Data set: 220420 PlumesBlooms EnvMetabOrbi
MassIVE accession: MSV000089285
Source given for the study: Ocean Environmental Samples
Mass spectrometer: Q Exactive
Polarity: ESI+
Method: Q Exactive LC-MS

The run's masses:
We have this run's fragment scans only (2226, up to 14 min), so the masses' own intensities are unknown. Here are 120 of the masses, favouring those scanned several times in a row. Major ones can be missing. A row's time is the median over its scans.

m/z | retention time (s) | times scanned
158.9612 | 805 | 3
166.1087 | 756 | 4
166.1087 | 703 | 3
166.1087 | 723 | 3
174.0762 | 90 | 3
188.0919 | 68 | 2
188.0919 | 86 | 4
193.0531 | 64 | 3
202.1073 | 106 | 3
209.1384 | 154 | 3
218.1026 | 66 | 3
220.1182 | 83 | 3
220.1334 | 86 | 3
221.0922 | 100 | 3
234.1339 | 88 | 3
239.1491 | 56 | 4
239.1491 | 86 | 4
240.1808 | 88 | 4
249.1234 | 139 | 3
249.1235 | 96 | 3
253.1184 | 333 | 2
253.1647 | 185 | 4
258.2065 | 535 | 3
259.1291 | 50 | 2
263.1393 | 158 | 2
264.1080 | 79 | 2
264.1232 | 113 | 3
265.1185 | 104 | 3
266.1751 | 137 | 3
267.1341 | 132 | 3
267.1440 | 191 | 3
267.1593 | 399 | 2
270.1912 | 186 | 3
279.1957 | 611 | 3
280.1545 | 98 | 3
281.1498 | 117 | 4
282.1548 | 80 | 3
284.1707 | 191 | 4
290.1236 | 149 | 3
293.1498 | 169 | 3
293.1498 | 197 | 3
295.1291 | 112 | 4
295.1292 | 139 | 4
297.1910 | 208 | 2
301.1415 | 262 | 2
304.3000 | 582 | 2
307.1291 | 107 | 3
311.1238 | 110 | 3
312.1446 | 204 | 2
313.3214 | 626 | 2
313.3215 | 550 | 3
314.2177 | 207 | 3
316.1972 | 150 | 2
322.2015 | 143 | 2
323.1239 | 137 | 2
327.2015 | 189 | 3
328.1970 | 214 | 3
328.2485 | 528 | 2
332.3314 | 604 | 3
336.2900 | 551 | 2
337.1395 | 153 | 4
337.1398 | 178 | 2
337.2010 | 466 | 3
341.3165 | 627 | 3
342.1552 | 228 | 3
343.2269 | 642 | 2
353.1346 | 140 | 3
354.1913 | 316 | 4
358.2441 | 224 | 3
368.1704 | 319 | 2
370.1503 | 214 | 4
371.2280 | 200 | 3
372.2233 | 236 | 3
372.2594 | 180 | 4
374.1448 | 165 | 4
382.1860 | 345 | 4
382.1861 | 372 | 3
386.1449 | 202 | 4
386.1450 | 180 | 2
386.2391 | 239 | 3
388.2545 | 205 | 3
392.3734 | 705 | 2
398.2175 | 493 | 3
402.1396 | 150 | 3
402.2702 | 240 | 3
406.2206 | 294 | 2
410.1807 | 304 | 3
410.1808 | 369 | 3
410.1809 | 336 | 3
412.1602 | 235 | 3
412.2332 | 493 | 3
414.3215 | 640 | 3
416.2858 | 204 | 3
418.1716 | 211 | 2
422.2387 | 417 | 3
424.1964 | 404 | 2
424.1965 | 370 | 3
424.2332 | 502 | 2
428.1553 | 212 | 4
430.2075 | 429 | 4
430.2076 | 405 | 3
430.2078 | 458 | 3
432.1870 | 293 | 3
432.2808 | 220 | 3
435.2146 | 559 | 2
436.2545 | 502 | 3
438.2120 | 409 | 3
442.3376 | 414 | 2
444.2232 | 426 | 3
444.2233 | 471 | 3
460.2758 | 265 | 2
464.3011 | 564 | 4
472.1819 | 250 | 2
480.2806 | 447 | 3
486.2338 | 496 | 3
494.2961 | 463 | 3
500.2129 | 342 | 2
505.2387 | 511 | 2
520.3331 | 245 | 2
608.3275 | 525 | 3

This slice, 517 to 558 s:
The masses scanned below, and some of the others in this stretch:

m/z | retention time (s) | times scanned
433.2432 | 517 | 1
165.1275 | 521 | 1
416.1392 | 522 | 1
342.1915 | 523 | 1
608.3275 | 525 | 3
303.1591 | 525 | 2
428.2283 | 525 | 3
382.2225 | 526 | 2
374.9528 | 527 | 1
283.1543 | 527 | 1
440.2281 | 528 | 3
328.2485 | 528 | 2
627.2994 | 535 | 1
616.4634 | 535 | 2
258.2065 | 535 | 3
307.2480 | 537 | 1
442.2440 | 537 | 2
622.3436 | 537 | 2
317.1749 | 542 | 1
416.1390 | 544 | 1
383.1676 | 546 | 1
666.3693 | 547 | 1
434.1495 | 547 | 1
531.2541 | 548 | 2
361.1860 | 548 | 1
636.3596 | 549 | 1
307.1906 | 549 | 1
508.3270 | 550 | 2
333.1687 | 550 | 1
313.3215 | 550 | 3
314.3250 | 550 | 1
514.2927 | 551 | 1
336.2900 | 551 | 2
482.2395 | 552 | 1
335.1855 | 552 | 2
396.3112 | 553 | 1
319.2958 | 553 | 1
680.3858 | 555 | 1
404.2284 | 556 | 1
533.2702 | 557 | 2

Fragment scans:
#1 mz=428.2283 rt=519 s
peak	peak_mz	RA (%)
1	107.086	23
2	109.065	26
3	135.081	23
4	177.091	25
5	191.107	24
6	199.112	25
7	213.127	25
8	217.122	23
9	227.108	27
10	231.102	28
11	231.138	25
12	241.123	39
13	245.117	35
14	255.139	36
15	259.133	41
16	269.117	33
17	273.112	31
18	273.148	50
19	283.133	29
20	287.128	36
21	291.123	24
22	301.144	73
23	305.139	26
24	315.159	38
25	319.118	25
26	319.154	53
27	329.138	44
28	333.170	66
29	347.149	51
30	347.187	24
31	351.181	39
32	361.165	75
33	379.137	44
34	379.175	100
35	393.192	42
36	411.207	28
Ion C21H34NO8+, likely [M+NH4]+ of C21H30O8; structure open. (p = 0.95).
Assigned peaks: 393.192 C21H29O7+; 379.175 C20H27O7+; 361.165 C20H25O6+; 351.181 C19H27O6+; 347.187 C20H27O5+; 347.149 C19H23O6+; 333.170 C19H25O5+; 329.138 C19H21O5+; 319.154 C18H23O5+; 315.159 C19H23O4+; 301.144 C18H21O4+; 283.133 C18H19O3+; 231.138 C15H19O2+; 231.102 C14H15O3+; 227.108 C15H15O2+; 217.122 C14H17O2+; 213.127 C15H17O+; 199.112 C14H15O+; 191.107 C12H15O2+; 177.091 C11H13O2+; 135.081 C9H11O+; 109.065 C7H9O+; 107.086 C8H11+

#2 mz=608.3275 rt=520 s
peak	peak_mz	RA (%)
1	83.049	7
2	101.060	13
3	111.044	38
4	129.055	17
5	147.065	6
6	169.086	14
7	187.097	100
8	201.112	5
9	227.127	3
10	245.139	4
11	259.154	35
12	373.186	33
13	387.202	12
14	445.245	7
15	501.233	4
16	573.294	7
Ion C28H50NO13+, likely [M+NH4]+ of C28H46O13; structure open. (p = 0.97).
Assigned peaks: 445.245 C22H37O9+; 387.202 C19H31O8+; 373.186 C18H29O8+; 259.154 C13H23O5+; 201.112 C10H17O4+; 187.097 C9H15O4+; 169.086 C9H13O3+; 147.065 C6H11O4+; 129.055 C6H9O3+; 111.044 C6H7O2+; 101.060 C5H9O2+; 83.049 C5H7O+

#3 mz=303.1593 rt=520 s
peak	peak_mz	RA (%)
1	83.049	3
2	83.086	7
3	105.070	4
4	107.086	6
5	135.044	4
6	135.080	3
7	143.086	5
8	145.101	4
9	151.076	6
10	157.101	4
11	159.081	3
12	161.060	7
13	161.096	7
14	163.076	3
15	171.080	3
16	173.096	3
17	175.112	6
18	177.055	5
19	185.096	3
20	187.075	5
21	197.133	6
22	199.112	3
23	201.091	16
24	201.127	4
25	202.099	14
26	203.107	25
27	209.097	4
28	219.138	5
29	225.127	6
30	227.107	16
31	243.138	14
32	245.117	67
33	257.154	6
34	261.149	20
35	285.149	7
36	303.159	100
The ion is C18H23O4+. (p = 1.00).
Assigned peaks: 303.159 C18H23O4+ precursor; 285.149 C18H21O3+; 261.149 C16H21O3+; 257.154 C17H21O2+; 245.117 C15H17O3+; 243.138 C16H19O2+; 227.107 C15H15O2+; 225.127 C16H17O+; 219.138 C14H19O2+; 209.097 C15H13O+; 203.107 C13H15O2+; 202.099 C13H14O2+•; 201.127 C14H17O+; 201.091 C13H13O2+; 199.112 C14H15O+; 197.133 C15H17+; 187.075 C12H11O2+; 185.096 C13H13O+; 177.055 C10H9O3+; 175.112 C12H15O+; 173.096 C12H13O+; 171.080 C12H11O+; 163.076 C10H11O2+; 161.096 C11H13O+; 161.060 C10H9O2+; 159.081 C11H11O+; 157.101 C12H13+; 151.076 C9H11O2+; 145.101 C11H13+; 143.086 C11H11+; 135.080 C9H11O+; 135.044 C8H7O2+; 107.086 C8H11+; 105.070 C8H9+; 83.086 C6H11+; 83.049 C5H7O+

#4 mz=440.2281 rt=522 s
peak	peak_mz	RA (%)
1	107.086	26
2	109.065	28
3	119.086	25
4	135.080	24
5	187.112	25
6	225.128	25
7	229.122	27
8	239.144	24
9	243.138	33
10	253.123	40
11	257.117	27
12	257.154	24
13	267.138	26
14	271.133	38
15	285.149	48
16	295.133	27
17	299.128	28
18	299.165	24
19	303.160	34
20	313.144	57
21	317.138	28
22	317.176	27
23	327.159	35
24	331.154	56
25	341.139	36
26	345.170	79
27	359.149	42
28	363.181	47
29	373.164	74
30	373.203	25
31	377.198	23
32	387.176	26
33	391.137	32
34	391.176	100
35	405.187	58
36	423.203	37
Ion C22H34NO8+, likely [M+NH4]+ of C22H30O8; structure open. (p = 0.94).
Assigned peaks: 391.176 C21H27O7+; 373.164 C21H25O6+; 363.181 C20H27O6+; 359.149 C20H23O6+; 345.170 C20H25O5+; 341.139 C20H21O5+; 331.154 C19H23O5+; 327.159 C20H23O4+; 317.176 C19H25O4+; 313.144 C19H21O4+; 303.160 C18H23O4+; 299.165 C19H23O3+; 295.133 C19H19O3+; 257.154 C17H21O2+; 243.138 C16H19O2+; 229.122 C15H17O2+; 225.128 C16H17O+; 187.112 C13H15O+; 135.080 C9H11O+; 119.086 C9H11+; 109.065 C7H9O+; 107.086 C8H11+

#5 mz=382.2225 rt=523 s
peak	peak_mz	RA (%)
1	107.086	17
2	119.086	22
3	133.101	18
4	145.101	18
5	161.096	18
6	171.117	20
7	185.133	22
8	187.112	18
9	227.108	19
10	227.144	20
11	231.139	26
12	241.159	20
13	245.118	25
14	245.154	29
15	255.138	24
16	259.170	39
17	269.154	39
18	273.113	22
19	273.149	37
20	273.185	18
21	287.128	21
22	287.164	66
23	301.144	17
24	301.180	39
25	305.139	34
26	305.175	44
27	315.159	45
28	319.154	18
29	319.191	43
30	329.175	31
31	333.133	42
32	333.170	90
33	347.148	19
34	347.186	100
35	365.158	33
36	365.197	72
Ion C20H32NO6+, likely [M+NH4]+ of C20H28O6; structure open. (p = 0.98).
Assigned peaks: 365.197 C20H29O6+; 347.186 C20H27O5+; 333.170 C19H25O5+; 329.175 C20H25O4+; 319.191 C19H27O4+; 319.154 C18H23O5+; 315.159 C19H23O4+; 305.175 C18H25O4+; 305.139 C17H21O5+; 301.180 C19H25O3+; 301.144 C18H21O4+; 287.164 C18H23O3+; 287.128 C17H19O4+; 273.185 C18H25O2+; 273.149 C17H21O3+; 269.154 C18H21O2+; 259.170 C17H23O2+; 255.138 C17H19O2+; 245.154 C16H21O2+; 241.159 C17H21O+; 231.139 C15H19O2+; 187.112 C13H15O+; 185.133 C14H17+; 171.117 C13H15+; 161.096 C11H13O+; 145.101 C11H13+; 133.101 C10H13+; 119.086 C9H11+; 107.086 C8H11+

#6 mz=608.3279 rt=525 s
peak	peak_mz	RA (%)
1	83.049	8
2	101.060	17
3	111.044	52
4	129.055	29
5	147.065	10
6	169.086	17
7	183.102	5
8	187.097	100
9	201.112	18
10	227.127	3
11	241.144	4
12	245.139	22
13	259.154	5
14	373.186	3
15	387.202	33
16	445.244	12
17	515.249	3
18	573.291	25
Ion C28H50NO13+, likely [M+NH4]+ of C28H46O13; structure open. (p = 0.95).
Assigned peaks: 573.291 C28H45O12+; 445.244 C22H37O9+; 387.202 C19H31O8+; 259.154 C13H23O5+; 245.139 C12H21O5+; 241.144 C13H21O4+; 201.112 C10H17O4+; 187.097 C9H15O4+; 183.102 C10H15O3+; 169.086 C9H13O3+; 147.065 C6H11O4+; 129.055 C6H9O3+; 111.044 C6H7O2+; 101.060 C5H9O2+; 83.049 C5H7O+

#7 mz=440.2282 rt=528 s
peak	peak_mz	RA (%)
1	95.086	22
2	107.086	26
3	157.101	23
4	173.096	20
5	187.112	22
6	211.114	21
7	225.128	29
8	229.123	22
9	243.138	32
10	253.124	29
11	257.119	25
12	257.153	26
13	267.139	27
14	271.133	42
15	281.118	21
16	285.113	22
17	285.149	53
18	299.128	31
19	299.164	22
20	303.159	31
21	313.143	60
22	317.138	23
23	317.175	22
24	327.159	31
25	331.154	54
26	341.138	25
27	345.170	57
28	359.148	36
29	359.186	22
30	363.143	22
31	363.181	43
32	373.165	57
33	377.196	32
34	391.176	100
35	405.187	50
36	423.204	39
Ion C22H34NO8+, likely [M+NH4]+ of C22H30O8; structure open. (p = 0.97).
Assigned peaks: 391.176 C21H27O7+; 377.196 C21H29O6+; 373.165 C21H25O6+; 363.181 C20H27O6+; 359.186 C21H27O5+; 359.148 C20H23O6+; 345.170 C20H25O5+; 341.138 C20H21O5+; 331.154 C19H23O5+; 327.159 C20H23O4+; 317.175 C19H25O4+; 313.143 C19H21O4+; 303.159 C18H23O4+; 299.164 C19H23O3+; 257.153 C17H21O2+; 243.138 C16H19O2+; 229.123 C15H17O2+; 225.128 C16H17O+; 187.112 C13H15O+; 173.096 C12H13O+; 157.101 C12H13+; 107.086 C8H11+; 95.086 C7H11+

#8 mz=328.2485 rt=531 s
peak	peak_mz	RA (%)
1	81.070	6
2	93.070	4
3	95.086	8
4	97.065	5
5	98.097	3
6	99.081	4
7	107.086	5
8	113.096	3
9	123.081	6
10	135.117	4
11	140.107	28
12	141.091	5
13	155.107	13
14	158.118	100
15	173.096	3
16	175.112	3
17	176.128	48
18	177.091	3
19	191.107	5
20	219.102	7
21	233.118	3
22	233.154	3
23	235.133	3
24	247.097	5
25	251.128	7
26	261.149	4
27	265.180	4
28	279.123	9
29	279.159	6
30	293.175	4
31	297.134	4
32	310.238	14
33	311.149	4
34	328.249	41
The ion is C18H34NO4+. (p = 1.00).
Assigned peaks: 328.249 C18H34NO4+ precursor; 310.238 C18H32NO3+; 176.128 C8H18NO3+; 158.118 C8H16NO2+; 155.107 C9H15O2+; 141.091 C8H13O2+; 140.107 C8H14NO+; 123.081 C8H11O+; 107.086 C8H11+; 99.081 C6H11O+; 97.065 C6H9O+; 95.086 C7H11+; 81.070 C6H9+

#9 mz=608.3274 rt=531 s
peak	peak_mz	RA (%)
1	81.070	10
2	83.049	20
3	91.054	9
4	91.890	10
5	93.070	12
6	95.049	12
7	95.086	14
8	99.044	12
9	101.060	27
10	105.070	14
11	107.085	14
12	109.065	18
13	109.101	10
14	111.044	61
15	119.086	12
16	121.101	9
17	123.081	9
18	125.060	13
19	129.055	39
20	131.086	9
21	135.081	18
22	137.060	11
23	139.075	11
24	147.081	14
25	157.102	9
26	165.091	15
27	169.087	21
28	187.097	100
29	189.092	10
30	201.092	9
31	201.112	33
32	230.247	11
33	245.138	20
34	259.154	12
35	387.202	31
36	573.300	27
Tentative composition C28H50NO13+. (p = 0.52).
Assigned peaks: 387.202 C19H31O8+; 259.154 C13H23O5+; 245.138 C12H21O5+; 201.112 C10H17O4+; 189.092 C12H13O2+; 187.097 C9H15O4+; 169.087 C9H13O3+; 165.091 C10H13O2+; 157.102 C12H13+; 147.081 C10H11O+; 139.075 C8H11O2+; 137.060 C8H9O2+; 135.081 C9H11O+; 131.086 C10H11+; 129.055 C6H9O3+; 125.060 C7H9O2+; 123.081 C8H11O+; 121.101 C9H13+; 119.086 C9H11+; 111.044 C6H7O2+; 109.101 C8H13+; 109.065 C7H9O+; 107.085 C8H11+; 105.070 C8H9+; 101.060 C5H9O2+; 99.044 C5H7O2+; 95.086 C7H11+; 95.049 C6H7O+; 93.070 C7H9+; 91.054 C7H7+; 83.049 C5H7O+; 81.070 C6H9+

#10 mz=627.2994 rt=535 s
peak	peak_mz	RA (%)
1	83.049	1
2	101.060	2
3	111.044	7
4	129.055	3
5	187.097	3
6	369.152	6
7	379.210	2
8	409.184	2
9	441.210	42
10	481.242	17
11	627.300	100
Ion C29H48NaO13+, likely [M+Na]+ of C29H48O13; structure open. Another ion of the same compound would help confirm this. (p = 0.92).
Assigned peaks: 627.300 C29H48NaO13+ precursor; 481.242 C23H38NaO9+; 441.210 C20H34NaO9+; 409.184 C19H30NaO8+; 369.152 C16H26NaO8+; 187.097 C9H15O4+; 129.055 C6H9O3+; 111.044 C6H7O2+; 101.060 C5H9O2+

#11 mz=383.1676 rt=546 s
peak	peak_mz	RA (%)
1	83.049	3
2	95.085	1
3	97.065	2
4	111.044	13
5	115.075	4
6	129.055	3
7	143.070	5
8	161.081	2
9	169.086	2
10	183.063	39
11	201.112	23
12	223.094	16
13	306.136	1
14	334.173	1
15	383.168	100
Ion C17H28NaO8+, likely [M+Na]+ of C17H28O8; structure open. (p = 0.97).
Assigned peaks: 383.168 C17H28NaO8+ precursor; 223.094 C10H16NaO4+; 201.112 C10H17O4+; 183.063 C7H12NaO4+; 169.086 C9H13O3+; 161.081 C7H13O4+; 143.070 C7H11O3+; 129.055 C6H9O3+; 115.075 C6H11O2+; 111.044 C6H7O2+; 97.065 C6H9O+; 83.049 C5H7O+

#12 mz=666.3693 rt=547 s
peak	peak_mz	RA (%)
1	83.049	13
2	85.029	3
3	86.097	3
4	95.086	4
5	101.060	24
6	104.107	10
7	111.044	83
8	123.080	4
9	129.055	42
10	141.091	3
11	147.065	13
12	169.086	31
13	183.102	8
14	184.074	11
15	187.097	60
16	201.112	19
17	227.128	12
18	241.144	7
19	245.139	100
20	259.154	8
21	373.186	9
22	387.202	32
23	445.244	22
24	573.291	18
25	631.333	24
Ion C31H56NO14+, likely [M+NH4]+ of C31H52O14; structure open. (p = 0.94).
Assigned peaks: 631.333 C31H51O13+; 573.291 C28H45O12+; 445.244 C22H37O9+; 387.202 C19H31O8+; 373.186 C18H29O8+; 259.154 C13H23O5+; 245.139 C12H21O5+; 241.144 C13H21O4+; 227.128 C12H19O4+; 201.112 C10H17O4+; 187.097 C9H15O4+; 183.102 C10H15O3+; 169.086 C9H13O3+; 147.065 C6H11O4+; 129.055 C6H9O3+; 123.080 C8H11O+; 111.044 C6H7O2+; 101.060 C5H9O2+; 95.086 C7H11+; 83.049 C5H7O+

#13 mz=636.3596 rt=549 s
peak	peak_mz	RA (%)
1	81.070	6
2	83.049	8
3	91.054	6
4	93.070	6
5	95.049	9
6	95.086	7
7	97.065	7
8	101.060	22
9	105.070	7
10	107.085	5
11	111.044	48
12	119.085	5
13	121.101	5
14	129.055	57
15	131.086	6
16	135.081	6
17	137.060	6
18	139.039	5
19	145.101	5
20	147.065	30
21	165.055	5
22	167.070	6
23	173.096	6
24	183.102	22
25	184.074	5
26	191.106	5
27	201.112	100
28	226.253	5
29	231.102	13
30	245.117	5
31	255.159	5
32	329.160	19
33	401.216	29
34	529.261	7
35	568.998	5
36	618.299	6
Ion C30H54NO13+, likely [M+NH4]+ of C30H50O13; structure open. (p = 0.90).
Possible structures for C30H50O13 [M+NH4]+ (probability): 19% O=C(O)CCCCC(=O)OCCCCOC(=O)CCCCC(=O)OCCCCOC(=O)CCCCC(=O)OCCCCO (in silico); 81% something else
Assigned peaks: 401.216 C20H33O8+; 329.160 C16H25O7+; 255.159 C14H23O4+; 245.117 C15H17O3+; 231.102 C14H15O3+; 226.253 C15H32N+; 201.112 C10H17O4+; 191.106 C12H15O2+; 183.102 C10H15O3+; 173.096 C12H13O+; 167.070 C9H11O3+; 165.055 C9H9O3+; 147.065 C6H11O4+; 145.101 C11H13+; 139.039 C7H7O3+; 137.060 C8H9O2+; 135.081 C9H11O+; 131.086 C10H11+; 129.055 C6H9O3+; 121.101 C9H13+; 119.085 C9H11+; 111.044 C6H7O2+; 107.085 C8H11+; 105.070 C8H9+; 101.060 C5H9O2+; 97.065 C6H9O+; 95.086 C7H11+; 95.049 C6H7O+; 93.070 C7H9+; 91.054 C7H7+; 83.049 C5H7O+; 81.070 C6H9+

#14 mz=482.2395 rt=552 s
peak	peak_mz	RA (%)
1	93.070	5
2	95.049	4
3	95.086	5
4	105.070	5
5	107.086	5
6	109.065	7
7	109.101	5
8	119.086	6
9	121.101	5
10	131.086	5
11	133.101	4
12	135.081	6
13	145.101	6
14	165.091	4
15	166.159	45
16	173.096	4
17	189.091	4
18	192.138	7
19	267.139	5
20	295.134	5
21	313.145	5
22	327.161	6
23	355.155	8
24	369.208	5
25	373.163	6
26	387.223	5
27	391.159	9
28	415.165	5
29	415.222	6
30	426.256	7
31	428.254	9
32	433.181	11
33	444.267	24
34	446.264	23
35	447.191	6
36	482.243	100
Fragments with one fitting formula: 166.159 C11H20N+, 145.101 C11H13+, 135.081 C9H11O+, 133.101 C10H13+, 131.086 C10H11+, 121.101 C9H13+, 119.086 C9H11+, 109.101 C8H13+, 109.065 C7H9O+, 107.086 C8H11+, 105.070 C8H9+, 95.086 C7H11+, 95.049 C6H7O+, 93.070 C7H9+.

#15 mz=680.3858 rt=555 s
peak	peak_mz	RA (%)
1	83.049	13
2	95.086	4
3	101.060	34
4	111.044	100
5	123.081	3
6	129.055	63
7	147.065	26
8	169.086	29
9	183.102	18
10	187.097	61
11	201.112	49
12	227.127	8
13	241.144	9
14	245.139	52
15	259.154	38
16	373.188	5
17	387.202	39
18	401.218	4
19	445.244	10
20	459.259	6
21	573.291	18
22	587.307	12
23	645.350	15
Ion C32H58NO14+, likely [M+NH4]+ of C32H54O14; structure open. (p = 0.95).
Assigned peaks: 645.350 C32H53O13+; 587.307 C29H47O12+; 459.259 C23H39O9+; 445.244 C22H37O9+; 387.202 C19H31O8+; 259.154 C13H23O5+; 245.139 C12H21O5+; 241.144 C13H21O4+; 227.127 C12H19O4+; 201.112 C10H17O4+; 187.097 C9H15O4+; 183.102 C10H15O3+; 169.086 C9H13O3+; 147.065 C6H11O4+; 129.055 C6H9O3+; 111.044 C6H7O2+; 101.060 C5H9O2+; 83.049 C5H7O+

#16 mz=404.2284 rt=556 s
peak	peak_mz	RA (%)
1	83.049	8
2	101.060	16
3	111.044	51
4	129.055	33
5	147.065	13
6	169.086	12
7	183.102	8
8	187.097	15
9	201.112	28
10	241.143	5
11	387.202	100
Ion C19H34NO8+, likely [M+NH4]+ of C19H30O8; structure open. (p = 0.98).
Assigned peaks: 387.202 C19H31O8+; 241.143 C13H21O4+; 201.112 C10H17O4+; 187.097 C9H15O4+; 183.102 C10H15O3+; 169.086 C9H13O3+; 147.065 C6H11O4+; 129.055 C6H9O3+; 111.044 C6H7O2+; 101.060 C5H9O2+; 83.049 C5H7O+

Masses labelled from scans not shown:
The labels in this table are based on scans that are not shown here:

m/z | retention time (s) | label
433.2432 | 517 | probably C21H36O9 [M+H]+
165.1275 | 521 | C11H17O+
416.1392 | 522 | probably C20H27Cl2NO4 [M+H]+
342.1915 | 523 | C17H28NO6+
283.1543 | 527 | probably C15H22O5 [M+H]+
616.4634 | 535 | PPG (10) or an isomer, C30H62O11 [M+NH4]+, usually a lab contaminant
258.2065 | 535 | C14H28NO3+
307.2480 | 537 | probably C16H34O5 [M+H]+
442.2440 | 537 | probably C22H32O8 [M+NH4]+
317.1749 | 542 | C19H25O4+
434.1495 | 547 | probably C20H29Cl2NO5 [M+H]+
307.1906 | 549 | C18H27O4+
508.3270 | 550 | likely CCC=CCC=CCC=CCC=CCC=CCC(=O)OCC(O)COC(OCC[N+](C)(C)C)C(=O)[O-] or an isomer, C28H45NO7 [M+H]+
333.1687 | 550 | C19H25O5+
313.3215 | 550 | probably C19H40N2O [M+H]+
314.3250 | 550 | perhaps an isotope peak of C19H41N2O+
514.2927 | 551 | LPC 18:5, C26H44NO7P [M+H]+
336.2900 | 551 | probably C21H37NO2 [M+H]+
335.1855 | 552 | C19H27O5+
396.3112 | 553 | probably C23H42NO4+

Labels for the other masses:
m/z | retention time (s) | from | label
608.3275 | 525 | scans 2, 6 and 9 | probably C28H46O13 [M+NH4]+
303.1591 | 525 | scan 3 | C18H23O4+
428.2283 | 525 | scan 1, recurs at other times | probably C21H30O8 [M+NH4]+ (perhaps background, or a peak's tail)
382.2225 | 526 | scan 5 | probably C20H28O6 [M+NH4]+
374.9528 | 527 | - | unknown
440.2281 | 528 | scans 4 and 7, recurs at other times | probably C22H30O8 [M+NH4]+ (perhaps background, or a peak's tail)
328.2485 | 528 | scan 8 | C18H34NO4+
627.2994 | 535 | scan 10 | probably C29H48O13 [M+Na]+
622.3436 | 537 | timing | probably [M+NH4]+ of the molecule that gives 627.2994 (C29H48O13)
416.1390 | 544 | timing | probably [M+H-H2O]+ of the molecule that gives 434.1495 (C20H29Cl2NO5)
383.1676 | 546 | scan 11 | probably C17H28O8 [M+Na]+
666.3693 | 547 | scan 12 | probably C31H52O14 [M+NH4]+
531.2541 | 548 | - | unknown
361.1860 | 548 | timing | probably [M+H]+ of the molecule that gives 383.1676 (C17H28O8)
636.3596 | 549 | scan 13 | probably C30H50O13 [M+NH4]+
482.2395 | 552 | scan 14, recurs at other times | unknown (perhaps background, or a peak's tail)
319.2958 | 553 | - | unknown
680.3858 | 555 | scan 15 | probably C32H54O14 [M+NH4]+
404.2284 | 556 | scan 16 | probably C19H30O8 [M+NH4]+
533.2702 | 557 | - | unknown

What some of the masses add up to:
- At 535 s, 2 masses probably come from one molecule, C29H48O13: 627.2994 [M+Na]+ and 622.3436 [M+NH4]+.
- At 546 s, 2 masses probably come from one molecule, C17H28O8: 383.1676 [M+Na]+ and 361.1860 [M+H]+.
- At 547 s, 2 masses probably come from one molecule, C20H29Cl2NO5: 434.1495 [M+H]+ and 416.1390 [M+H-H2O]+.